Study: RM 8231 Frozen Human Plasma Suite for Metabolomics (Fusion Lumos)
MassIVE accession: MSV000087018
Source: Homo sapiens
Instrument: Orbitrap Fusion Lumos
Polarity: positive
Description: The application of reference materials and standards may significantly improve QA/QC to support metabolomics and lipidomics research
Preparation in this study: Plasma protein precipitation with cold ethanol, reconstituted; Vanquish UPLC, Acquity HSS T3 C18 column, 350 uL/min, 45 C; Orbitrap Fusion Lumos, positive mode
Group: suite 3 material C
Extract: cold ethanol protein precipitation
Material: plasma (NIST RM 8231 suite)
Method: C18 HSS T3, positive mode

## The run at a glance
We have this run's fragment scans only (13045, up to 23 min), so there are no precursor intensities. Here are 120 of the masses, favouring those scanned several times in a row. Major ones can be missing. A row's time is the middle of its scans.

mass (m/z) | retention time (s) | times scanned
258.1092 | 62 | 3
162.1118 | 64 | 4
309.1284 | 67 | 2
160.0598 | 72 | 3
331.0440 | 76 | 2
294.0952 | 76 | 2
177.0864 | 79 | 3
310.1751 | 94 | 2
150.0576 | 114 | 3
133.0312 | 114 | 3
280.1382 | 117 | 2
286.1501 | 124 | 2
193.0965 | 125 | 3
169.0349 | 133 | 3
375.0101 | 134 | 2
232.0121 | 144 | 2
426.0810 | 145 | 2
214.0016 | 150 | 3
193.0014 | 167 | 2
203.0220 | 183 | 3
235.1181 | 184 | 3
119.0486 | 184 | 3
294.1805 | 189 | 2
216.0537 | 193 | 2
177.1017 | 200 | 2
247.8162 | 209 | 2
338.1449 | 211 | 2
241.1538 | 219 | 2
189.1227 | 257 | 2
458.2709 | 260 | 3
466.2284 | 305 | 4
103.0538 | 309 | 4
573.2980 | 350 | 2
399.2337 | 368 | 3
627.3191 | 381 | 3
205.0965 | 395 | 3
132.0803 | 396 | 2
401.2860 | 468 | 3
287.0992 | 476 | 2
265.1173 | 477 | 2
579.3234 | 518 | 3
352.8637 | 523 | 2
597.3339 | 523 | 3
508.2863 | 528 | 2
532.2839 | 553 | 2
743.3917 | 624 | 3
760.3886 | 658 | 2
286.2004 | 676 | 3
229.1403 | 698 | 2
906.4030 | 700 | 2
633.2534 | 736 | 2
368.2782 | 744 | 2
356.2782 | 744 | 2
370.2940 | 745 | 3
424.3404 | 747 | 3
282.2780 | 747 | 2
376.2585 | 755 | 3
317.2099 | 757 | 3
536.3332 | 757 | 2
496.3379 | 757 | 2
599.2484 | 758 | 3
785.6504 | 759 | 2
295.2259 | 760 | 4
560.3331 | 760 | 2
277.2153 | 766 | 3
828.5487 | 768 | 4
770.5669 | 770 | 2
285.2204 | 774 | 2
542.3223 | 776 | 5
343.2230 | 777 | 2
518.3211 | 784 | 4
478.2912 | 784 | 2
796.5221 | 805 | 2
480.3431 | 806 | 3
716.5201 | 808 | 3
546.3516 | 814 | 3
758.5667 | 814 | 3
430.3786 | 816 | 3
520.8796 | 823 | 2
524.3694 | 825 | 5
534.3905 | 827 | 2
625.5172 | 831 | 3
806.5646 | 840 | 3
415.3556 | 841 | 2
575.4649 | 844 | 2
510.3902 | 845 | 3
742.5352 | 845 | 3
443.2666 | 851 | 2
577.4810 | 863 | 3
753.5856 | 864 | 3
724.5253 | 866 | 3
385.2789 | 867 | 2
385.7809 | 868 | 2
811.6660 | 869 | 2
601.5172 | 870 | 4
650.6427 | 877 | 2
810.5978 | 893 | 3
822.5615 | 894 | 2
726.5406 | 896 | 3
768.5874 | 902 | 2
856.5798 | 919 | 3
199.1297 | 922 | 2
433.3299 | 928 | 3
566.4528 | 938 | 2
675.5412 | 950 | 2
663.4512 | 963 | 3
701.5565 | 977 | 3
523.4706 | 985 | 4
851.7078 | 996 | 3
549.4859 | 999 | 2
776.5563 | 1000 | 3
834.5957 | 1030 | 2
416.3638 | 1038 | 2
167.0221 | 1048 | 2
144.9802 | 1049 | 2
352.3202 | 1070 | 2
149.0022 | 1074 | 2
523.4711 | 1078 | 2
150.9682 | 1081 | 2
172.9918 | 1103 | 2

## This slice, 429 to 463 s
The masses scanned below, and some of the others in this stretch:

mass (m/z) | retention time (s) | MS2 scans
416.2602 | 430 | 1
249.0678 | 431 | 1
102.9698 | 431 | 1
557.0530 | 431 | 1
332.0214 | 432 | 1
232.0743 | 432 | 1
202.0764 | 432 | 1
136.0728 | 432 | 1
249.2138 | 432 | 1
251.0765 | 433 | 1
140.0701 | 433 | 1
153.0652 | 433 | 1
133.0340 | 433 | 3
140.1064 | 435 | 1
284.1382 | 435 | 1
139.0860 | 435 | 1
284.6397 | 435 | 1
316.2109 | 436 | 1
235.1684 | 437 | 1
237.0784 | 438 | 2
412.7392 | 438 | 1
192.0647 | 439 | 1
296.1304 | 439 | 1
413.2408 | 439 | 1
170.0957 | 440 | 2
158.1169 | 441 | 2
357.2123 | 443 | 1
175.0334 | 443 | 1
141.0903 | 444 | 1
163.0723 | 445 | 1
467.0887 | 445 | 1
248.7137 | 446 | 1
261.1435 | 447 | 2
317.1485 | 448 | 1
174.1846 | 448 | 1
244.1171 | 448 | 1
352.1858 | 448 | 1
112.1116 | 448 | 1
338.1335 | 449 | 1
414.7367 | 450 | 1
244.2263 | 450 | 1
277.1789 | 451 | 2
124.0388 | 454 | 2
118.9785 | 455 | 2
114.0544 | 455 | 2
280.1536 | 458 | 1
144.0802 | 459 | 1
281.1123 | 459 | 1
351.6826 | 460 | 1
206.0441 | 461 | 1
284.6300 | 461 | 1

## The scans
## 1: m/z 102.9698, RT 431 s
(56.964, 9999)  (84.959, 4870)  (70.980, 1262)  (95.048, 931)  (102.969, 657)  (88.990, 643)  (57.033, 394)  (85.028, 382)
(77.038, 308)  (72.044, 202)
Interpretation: Reads as calcium adduct ion (CaCH3O3+).

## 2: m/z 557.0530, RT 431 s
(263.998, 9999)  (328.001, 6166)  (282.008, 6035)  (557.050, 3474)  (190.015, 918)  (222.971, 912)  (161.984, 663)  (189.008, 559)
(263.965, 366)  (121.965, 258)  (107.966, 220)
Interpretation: Ranked ion formulas (unconfirmed): C23H23Cl2N2O8S+ 0.14.

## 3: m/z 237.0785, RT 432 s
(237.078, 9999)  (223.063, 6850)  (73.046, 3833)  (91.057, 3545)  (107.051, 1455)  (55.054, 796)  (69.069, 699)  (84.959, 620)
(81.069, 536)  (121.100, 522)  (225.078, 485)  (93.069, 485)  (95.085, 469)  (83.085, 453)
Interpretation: Reads as siloxane background ion.

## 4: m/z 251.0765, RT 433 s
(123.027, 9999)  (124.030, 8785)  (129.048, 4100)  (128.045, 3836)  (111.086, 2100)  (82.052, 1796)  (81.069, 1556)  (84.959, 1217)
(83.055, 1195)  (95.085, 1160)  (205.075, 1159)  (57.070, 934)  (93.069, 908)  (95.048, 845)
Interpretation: Fragments with one fitting formula: 95.085 C7H11+, 93.069 C7H9+, 81.069 C6H9+, 57.070 C4H9+.

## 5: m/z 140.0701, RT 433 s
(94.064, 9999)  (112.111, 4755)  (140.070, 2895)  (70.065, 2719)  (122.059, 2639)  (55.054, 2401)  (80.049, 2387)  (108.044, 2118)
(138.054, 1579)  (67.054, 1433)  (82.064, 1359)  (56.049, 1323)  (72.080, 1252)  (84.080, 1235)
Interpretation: C7H10NO2+; most likely C7H9NO2 as [M+H]+. No structure assigned.
Ranked candidates:
- deferiprone, Cc1c(O)c(=O)ccn1C as [M+H]+ 0.06
- 1,4-dimethylpyridin-1-ium-2,3-diol, Cc1cc[n+](C)c(O)c1O as [M+H]+ 0.05
- none of these 0.89

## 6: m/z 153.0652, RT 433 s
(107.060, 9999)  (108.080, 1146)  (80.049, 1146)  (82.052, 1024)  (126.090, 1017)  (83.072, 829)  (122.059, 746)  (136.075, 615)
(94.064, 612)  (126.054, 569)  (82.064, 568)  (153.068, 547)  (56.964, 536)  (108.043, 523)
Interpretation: C7H9N2O2+; most likely C7H8N2O2 as [M+H]+. No structure assigned.

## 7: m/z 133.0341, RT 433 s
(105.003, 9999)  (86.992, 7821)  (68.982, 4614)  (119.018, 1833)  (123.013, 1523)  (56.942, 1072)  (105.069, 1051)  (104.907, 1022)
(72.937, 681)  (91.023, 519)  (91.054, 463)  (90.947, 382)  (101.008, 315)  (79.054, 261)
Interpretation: Reads as magnesium adduct ion (MgC3H9O4+).

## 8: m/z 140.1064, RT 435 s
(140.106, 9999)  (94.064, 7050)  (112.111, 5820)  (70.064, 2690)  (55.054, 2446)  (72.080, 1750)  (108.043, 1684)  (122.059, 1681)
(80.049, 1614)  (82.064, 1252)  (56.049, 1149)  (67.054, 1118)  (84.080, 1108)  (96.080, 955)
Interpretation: Composition C8H14NO+; not identified further.

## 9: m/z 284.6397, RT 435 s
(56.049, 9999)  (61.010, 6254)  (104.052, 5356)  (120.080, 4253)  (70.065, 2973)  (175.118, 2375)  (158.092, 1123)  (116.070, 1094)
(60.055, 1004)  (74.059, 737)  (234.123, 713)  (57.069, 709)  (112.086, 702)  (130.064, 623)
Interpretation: Fragments with one fitting formula: 74.059 C3H8NO+, 70.065 C4H8N+, 57.069 C4H9+, 56.049 C3H6N+.

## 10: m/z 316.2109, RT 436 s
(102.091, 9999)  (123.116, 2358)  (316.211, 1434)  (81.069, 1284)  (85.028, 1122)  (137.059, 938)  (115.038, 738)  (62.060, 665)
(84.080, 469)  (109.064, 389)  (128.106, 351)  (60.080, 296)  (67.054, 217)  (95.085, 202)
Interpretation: C16H30NO5+; most likely C16H29NO5 as [M+H]+. No structure assigned.
Ranked candidates for C16H29NO5 [M+H]+:
- CC1(C)CC(OC(=O)CCCC(=O)O)CC(C)(C)N1CCO (in silico) 0.05
- COC(=O)CCC(=O)OCCN1C(C)(C)CC(O)CC1(C)C 0.03
- COC(=O)CCC(=O)OC1CC(C)(C)N(CCO)C(C)(C)C1 (in silico) 0.03
- none of these 0.89

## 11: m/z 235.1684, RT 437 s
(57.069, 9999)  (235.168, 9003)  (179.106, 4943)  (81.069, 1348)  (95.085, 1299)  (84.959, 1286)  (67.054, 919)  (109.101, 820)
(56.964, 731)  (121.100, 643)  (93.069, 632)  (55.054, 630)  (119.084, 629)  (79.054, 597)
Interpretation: Composition C15H23O2+; not identified further.

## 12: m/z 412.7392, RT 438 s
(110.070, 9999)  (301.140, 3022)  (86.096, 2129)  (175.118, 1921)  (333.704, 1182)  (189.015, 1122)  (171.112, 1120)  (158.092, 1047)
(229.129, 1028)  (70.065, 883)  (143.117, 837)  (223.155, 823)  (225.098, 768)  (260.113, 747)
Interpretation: Fragments with one fitting formula: 171.112 C8H15N2O2+, 158.092 C6H12N3O2+, 110.070 C5H8N3+, 86.096 C5H12N+, 70.065 C4H8N+.

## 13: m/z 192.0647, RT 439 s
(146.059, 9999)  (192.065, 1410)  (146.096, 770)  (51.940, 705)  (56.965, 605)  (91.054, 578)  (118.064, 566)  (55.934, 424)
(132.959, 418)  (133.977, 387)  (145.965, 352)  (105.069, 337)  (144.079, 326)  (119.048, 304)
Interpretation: C10H10NO3+; most likely C10H9NO3 as [M+H]+. No structure assigned.
Ranked candidates for C10H9NO3 [M+H]+:
- 5-hydroxyindole-3-acetic acid, O=C(O)Cc1c[nH]c2ccc(O)cc12 0.24
- none of these 0.76

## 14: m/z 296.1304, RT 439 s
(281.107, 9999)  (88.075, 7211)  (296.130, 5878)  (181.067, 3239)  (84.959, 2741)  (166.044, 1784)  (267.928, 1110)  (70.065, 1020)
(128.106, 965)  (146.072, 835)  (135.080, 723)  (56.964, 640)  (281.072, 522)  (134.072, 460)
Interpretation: C15H22NO3S+; most likely C15H21NO3S as [M+H]+. No structure assigned. Likely class: Benzene and substituted derivatives.
Ranked candidates for C15H21NO3S [M+H]+:
- CS(=O)c1ccc(C(=O)C(C)(C)N2CCOCC2)cc1 (in silico) 0.17
- none of these 0.83

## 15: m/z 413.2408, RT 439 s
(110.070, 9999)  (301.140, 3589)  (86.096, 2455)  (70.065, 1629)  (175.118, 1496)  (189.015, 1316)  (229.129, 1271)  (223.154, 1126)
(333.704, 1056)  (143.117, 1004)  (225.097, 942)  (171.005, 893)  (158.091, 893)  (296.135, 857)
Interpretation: Fragments with one fitting formula: 158.091 C6H12N3O2+, 143.117 C7H15N2O+, 110.070 C5H8N3+, 86.096 C5H12N+, 70.065 C4H8N+.

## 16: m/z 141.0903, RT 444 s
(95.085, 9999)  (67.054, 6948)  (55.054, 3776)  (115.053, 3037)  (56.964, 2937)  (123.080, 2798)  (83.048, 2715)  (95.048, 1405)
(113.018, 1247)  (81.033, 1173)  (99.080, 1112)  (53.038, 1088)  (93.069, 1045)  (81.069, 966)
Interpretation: C8H13O2+; most likely C8H12O2 as [M+H]+. No structure assigned.

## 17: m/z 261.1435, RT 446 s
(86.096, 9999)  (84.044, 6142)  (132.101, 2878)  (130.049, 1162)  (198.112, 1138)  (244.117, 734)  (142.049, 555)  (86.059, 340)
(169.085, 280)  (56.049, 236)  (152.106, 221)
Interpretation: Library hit: gamma-Glutamylleucine; C11H20N2O5; [M+H]+; CC(C)CC(NC(=O)CCC(N)C(=O)O)C(=O)O. Isomers are not excluded. Belongs to Carboxylic acids and derivatives.

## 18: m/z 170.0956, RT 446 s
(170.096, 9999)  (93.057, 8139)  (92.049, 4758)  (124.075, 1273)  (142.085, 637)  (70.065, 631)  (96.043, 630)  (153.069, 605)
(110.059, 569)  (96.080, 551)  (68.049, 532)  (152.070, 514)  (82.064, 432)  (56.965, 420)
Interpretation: Composition C12H12N+; not identified further. A better scan would help confirm this.

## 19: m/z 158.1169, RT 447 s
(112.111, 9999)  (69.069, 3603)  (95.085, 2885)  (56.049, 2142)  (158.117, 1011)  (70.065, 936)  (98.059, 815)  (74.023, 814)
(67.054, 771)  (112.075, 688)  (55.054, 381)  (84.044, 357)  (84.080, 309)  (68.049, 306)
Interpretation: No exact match. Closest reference: 2-amino-3-hydroxynonanoic acid, CCCCCCC(O)C(N)C(=O)O ([M+H-H2O]+ 172.1332), shifted by -14.0157 (-CH2). That gives C8H16NO2+. The formula is firmer than the structure.

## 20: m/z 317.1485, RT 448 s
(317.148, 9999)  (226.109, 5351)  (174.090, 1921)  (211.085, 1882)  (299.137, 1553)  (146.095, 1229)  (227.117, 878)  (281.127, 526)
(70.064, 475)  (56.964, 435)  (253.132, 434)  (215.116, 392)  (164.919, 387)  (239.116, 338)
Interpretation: Composition C17H21N2O4+; not identified further.
Ranked candidates for C17H20N2O4 [M+H]+:
- COc1ccc2[nH]c3c(c2c1)CCN1OCCCC(C(=O)O)C31 0.27
- CCOC(=O)c1c(C)[nH]c2c(=O)n(C)cc(C#CC(C)(C)O)c12 0.07
- COc1ccc(-c2c(C)n([O-])c3c([n+]2=O)CCCC3)cc1OC 0.06
- CCc1cccc2c3c([nH]c12)C(CC)(CC(=O)O)OCC3=NO 0.05
- none of these 0.55

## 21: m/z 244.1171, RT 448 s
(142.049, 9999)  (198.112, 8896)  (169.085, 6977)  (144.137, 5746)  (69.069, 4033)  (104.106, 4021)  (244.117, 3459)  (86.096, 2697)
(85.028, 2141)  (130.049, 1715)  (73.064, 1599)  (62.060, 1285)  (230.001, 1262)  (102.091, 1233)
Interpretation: Elutes with scan 17, and the two masses fit one molecule, C11H20N2O5, as [M+H]+ there and [M+H-NH3]+ here. The ion is then C11H18NO5+.
Ranked candidates for C11H17NO5 [M+H]+:
- CC(C)CC(C(=O)O)N1CC(C(=O)O)CC1=O 0.11
- CC(C)CC(C(=O)O)N1C(=O)CCC1C(=O)O (in silico) 0.03
- none of these 0.86

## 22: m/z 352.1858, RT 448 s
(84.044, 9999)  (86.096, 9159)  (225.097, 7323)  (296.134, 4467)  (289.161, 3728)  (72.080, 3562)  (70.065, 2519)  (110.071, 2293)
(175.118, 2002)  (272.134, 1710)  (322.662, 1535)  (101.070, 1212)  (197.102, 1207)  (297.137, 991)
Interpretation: Fragments with one fitting formula: 110.071 C5H8N3+, 86.096 C5H12N+, 84.044 C4H6NO+, 72.080 C4H10N+, 70.065 C4H8N+.

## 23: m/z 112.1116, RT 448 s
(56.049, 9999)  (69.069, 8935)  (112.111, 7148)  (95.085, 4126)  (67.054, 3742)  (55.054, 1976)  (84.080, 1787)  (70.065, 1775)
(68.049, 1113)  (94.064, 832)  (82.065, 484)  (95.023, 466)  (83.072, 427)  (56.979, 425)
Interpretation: Composition C7H14N+; not identified further.

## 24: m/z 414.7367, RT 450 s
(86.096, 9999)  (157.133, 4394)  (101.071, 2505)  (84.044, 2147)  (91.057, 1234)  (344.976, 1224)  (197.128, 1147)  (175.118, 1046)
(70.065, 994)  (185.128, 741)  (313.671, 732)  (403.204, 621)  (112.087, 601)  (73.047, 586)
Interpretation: Fragments with one fitting formula: 112.087 C5H10N3+, 101.071 C4H9N2O+, 86.096 C5H12N+, 84.044 C4H6NO+, 70.065 C4H8N+.

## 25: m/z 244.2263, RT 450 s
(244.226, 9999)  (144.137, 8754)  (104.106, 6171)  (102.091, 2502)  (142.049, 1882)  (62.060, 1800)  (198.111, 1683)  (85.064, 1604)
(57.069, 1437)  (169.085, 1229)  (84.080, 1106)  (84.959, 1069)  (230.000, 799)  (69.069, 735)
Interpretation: C14H30NO2+; most likely C14H29NO2 as [M+H]+. No structure assigned.

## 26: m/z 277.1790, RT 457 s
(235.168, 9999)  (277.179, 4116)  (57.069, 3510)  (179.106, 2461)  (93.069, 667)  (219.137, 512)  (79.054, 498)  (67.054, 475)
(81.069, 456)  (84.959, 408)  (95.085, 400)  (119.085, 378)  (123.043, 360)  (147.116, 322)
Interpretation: [M+H]+ of C17H24O3; a weak lead is (2,6-ditert-butyl-4-formylphenyl) acetate, CC(=O)Oc1c(C(C)(C)C)cc(C=O)cc1C(C)(C)C or something close to it.
Ranked candidates for C17H24O3 [M+H]+:
- (2,6-ditert-butyl-4-formylphenyl) acetate, CC(=O)Oc1c(C(C)(C)C)cc(C=O)cc1C(C)(C)C 0.29
- (2,4-ditert-butyl-6-formylphenyl) acetate, CC(=O)Oc1c(C=O)cc(C(C)(C)C)cc1C(C)(C)C 0.05
- (3,6-ditert-butyl-2-formylphenyl) acetate, CC(=O)Oc1c(C(C)(C)C)ccc(C(C)(C)C)c1C=O 0.03
- CC(=O)OC=C1C=C(C(C)(C)C)C(=O)C(C(C)(C)C)=C1 0.03
- none of these 0.60

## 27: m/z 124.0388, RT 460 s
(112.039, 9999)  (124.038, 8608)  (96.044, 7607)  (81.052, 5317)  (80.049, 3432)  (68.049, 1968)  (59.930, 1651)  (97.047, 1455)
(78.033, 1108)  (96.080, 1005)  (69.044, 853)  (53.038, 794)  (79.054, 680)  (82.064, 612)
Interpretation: C6H6NO2+; most likely C6H5NO2 as [M+H]+. No structure assigned.

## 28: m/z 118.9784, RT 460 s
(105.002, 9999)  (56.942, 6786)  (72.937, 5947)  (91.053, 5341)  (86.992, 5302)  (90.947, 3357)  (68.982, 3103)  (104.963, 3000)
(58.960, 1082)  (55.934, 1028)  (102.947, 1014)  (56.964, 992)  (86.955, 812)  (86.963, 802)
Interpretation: Reads as iron adduct ion (FeC2H7O2+).

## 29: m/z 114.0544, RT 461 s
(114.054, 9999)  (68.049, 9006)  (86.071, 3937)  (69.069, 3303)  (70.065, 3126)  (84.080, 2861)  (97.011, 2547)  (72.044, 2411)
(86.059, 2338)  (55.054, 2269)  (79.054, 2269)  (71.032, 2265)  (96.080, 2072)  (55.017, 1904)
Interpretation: C5H8NO2+; most likely C5H7NO2 as [M+H]+. No structure assigned.

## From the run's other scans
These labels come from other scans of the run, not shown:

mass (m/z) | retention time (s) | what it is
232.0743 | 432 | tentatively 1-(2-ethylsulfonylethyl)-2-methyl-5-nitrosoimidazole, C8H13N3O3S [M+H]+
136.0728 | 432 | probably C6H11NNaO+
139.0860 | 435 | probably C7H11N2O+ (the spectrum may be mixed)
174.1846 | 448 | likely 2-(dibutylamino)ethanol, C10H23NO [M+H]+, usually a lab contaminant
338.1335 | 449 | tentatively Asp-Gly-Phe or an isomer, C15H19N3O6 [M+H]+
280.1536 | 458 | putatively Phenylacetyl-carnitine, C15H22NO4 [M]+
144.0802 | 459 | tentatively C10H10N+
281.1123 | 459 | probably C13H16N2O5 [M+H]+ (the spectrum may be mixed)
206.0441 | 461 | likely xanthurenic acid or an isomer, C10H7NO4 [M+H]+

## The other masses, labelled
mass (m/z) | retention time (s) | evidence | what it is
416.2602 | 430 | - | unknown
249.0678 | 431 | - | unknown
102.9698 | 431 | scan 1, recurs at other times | probably a calcium adduct ion (perhaps background, or a peak's tail)
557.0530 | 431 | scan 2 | unknown
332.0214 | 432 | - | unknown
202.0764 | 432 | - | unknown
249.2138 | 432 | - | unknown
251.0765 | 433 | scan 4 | unknown
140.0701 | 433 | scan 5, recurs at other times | probably C7H9NO2 [M+H]+ (perhaps background, or a peak's tail)
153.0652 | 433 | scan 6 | probably C7H8N2O2 [M+H]+
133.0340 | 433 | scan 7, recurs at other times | probably a magnesium adduct ion (perhaps background, or a peak's tail)
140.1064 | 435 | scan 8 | C8H14NO+
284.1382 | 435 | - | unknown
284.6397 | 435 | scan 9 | unknown
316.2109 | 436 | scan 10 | probably C16H29NO5 [M+H]+
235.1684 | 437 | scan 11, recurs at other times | C15H23O2+ (perhaps background, or a peak's tail)
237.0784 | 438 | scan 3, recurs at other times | probably a siloxane background ion (perhaps background, or a peak's tail)
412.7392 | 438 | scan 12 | unknown
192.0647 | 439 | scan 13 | probably C10H9NO3 [M+H]+
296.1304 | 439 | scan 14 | probably C15H21NO3S [M+H]+
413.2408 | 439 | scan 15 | unknown
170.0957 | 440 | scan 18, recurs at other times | probably C12H12N+ (perhaps background, or a peak's tail)
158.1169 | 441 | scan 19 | C8H16NO2+
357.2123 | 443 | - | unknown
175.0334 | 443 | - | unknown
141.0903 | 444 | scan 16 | probably C8H12O2 [M+H]+
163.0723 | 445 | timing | probably [M+Na]+ of the molecule that gives 141.0903 (C8H12O2)
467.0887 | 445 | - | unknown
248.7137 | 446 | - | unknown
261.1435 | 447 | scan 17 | putatively gamma-Glutamylleucine or an isomer, C11H20N2O5 [M+H]+
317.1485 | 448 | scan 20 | C17H21N2O4+
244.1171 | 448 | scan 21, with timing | probably [M+H-NH3]+ of the molecule that gives 261.1435 (putatively gamma-Glutamylleucine or an isomer)
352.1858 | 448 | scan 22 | unknown
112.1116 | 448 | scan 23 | C7H14N+
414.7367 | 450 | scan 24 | unknown
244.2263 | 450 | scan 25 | probably C14H29NO2 [M+H]+
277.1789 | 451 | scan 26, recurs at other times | tentatively (2,6-ditert-butyl-4-formylphenyl) acetate or an isomer, C17H24O3 [M+H]+, usually a lab contaminant (perhaps background, or a peak's tail)
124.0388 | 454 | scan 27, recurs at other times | probably C6H5NO2 [M+H]+ (perhaps background, or a peak's tail)
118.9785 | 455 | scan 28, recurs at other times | probably an iron adduct ion (perhaps background, or a peak's tail)
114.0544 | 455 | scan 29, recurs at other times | probably C5H7NO2 [M+H]+ (perhaps background, or a peak's tail)
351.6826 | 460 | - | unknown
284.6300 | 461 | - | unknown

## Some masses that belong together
- At 444 s, 2 masses probably come from one molecule, C8H12O2: 141.0903 [M+H]+ and 163.0723 [M+Na]+.
- At 447 s, 2 masses probably come from one molecule, putatively gamma-Glutamylleucine or an isomer (C11H20N2O5): 261.1435 [M+H]+ and 244.1171 [M+H-NH3]+.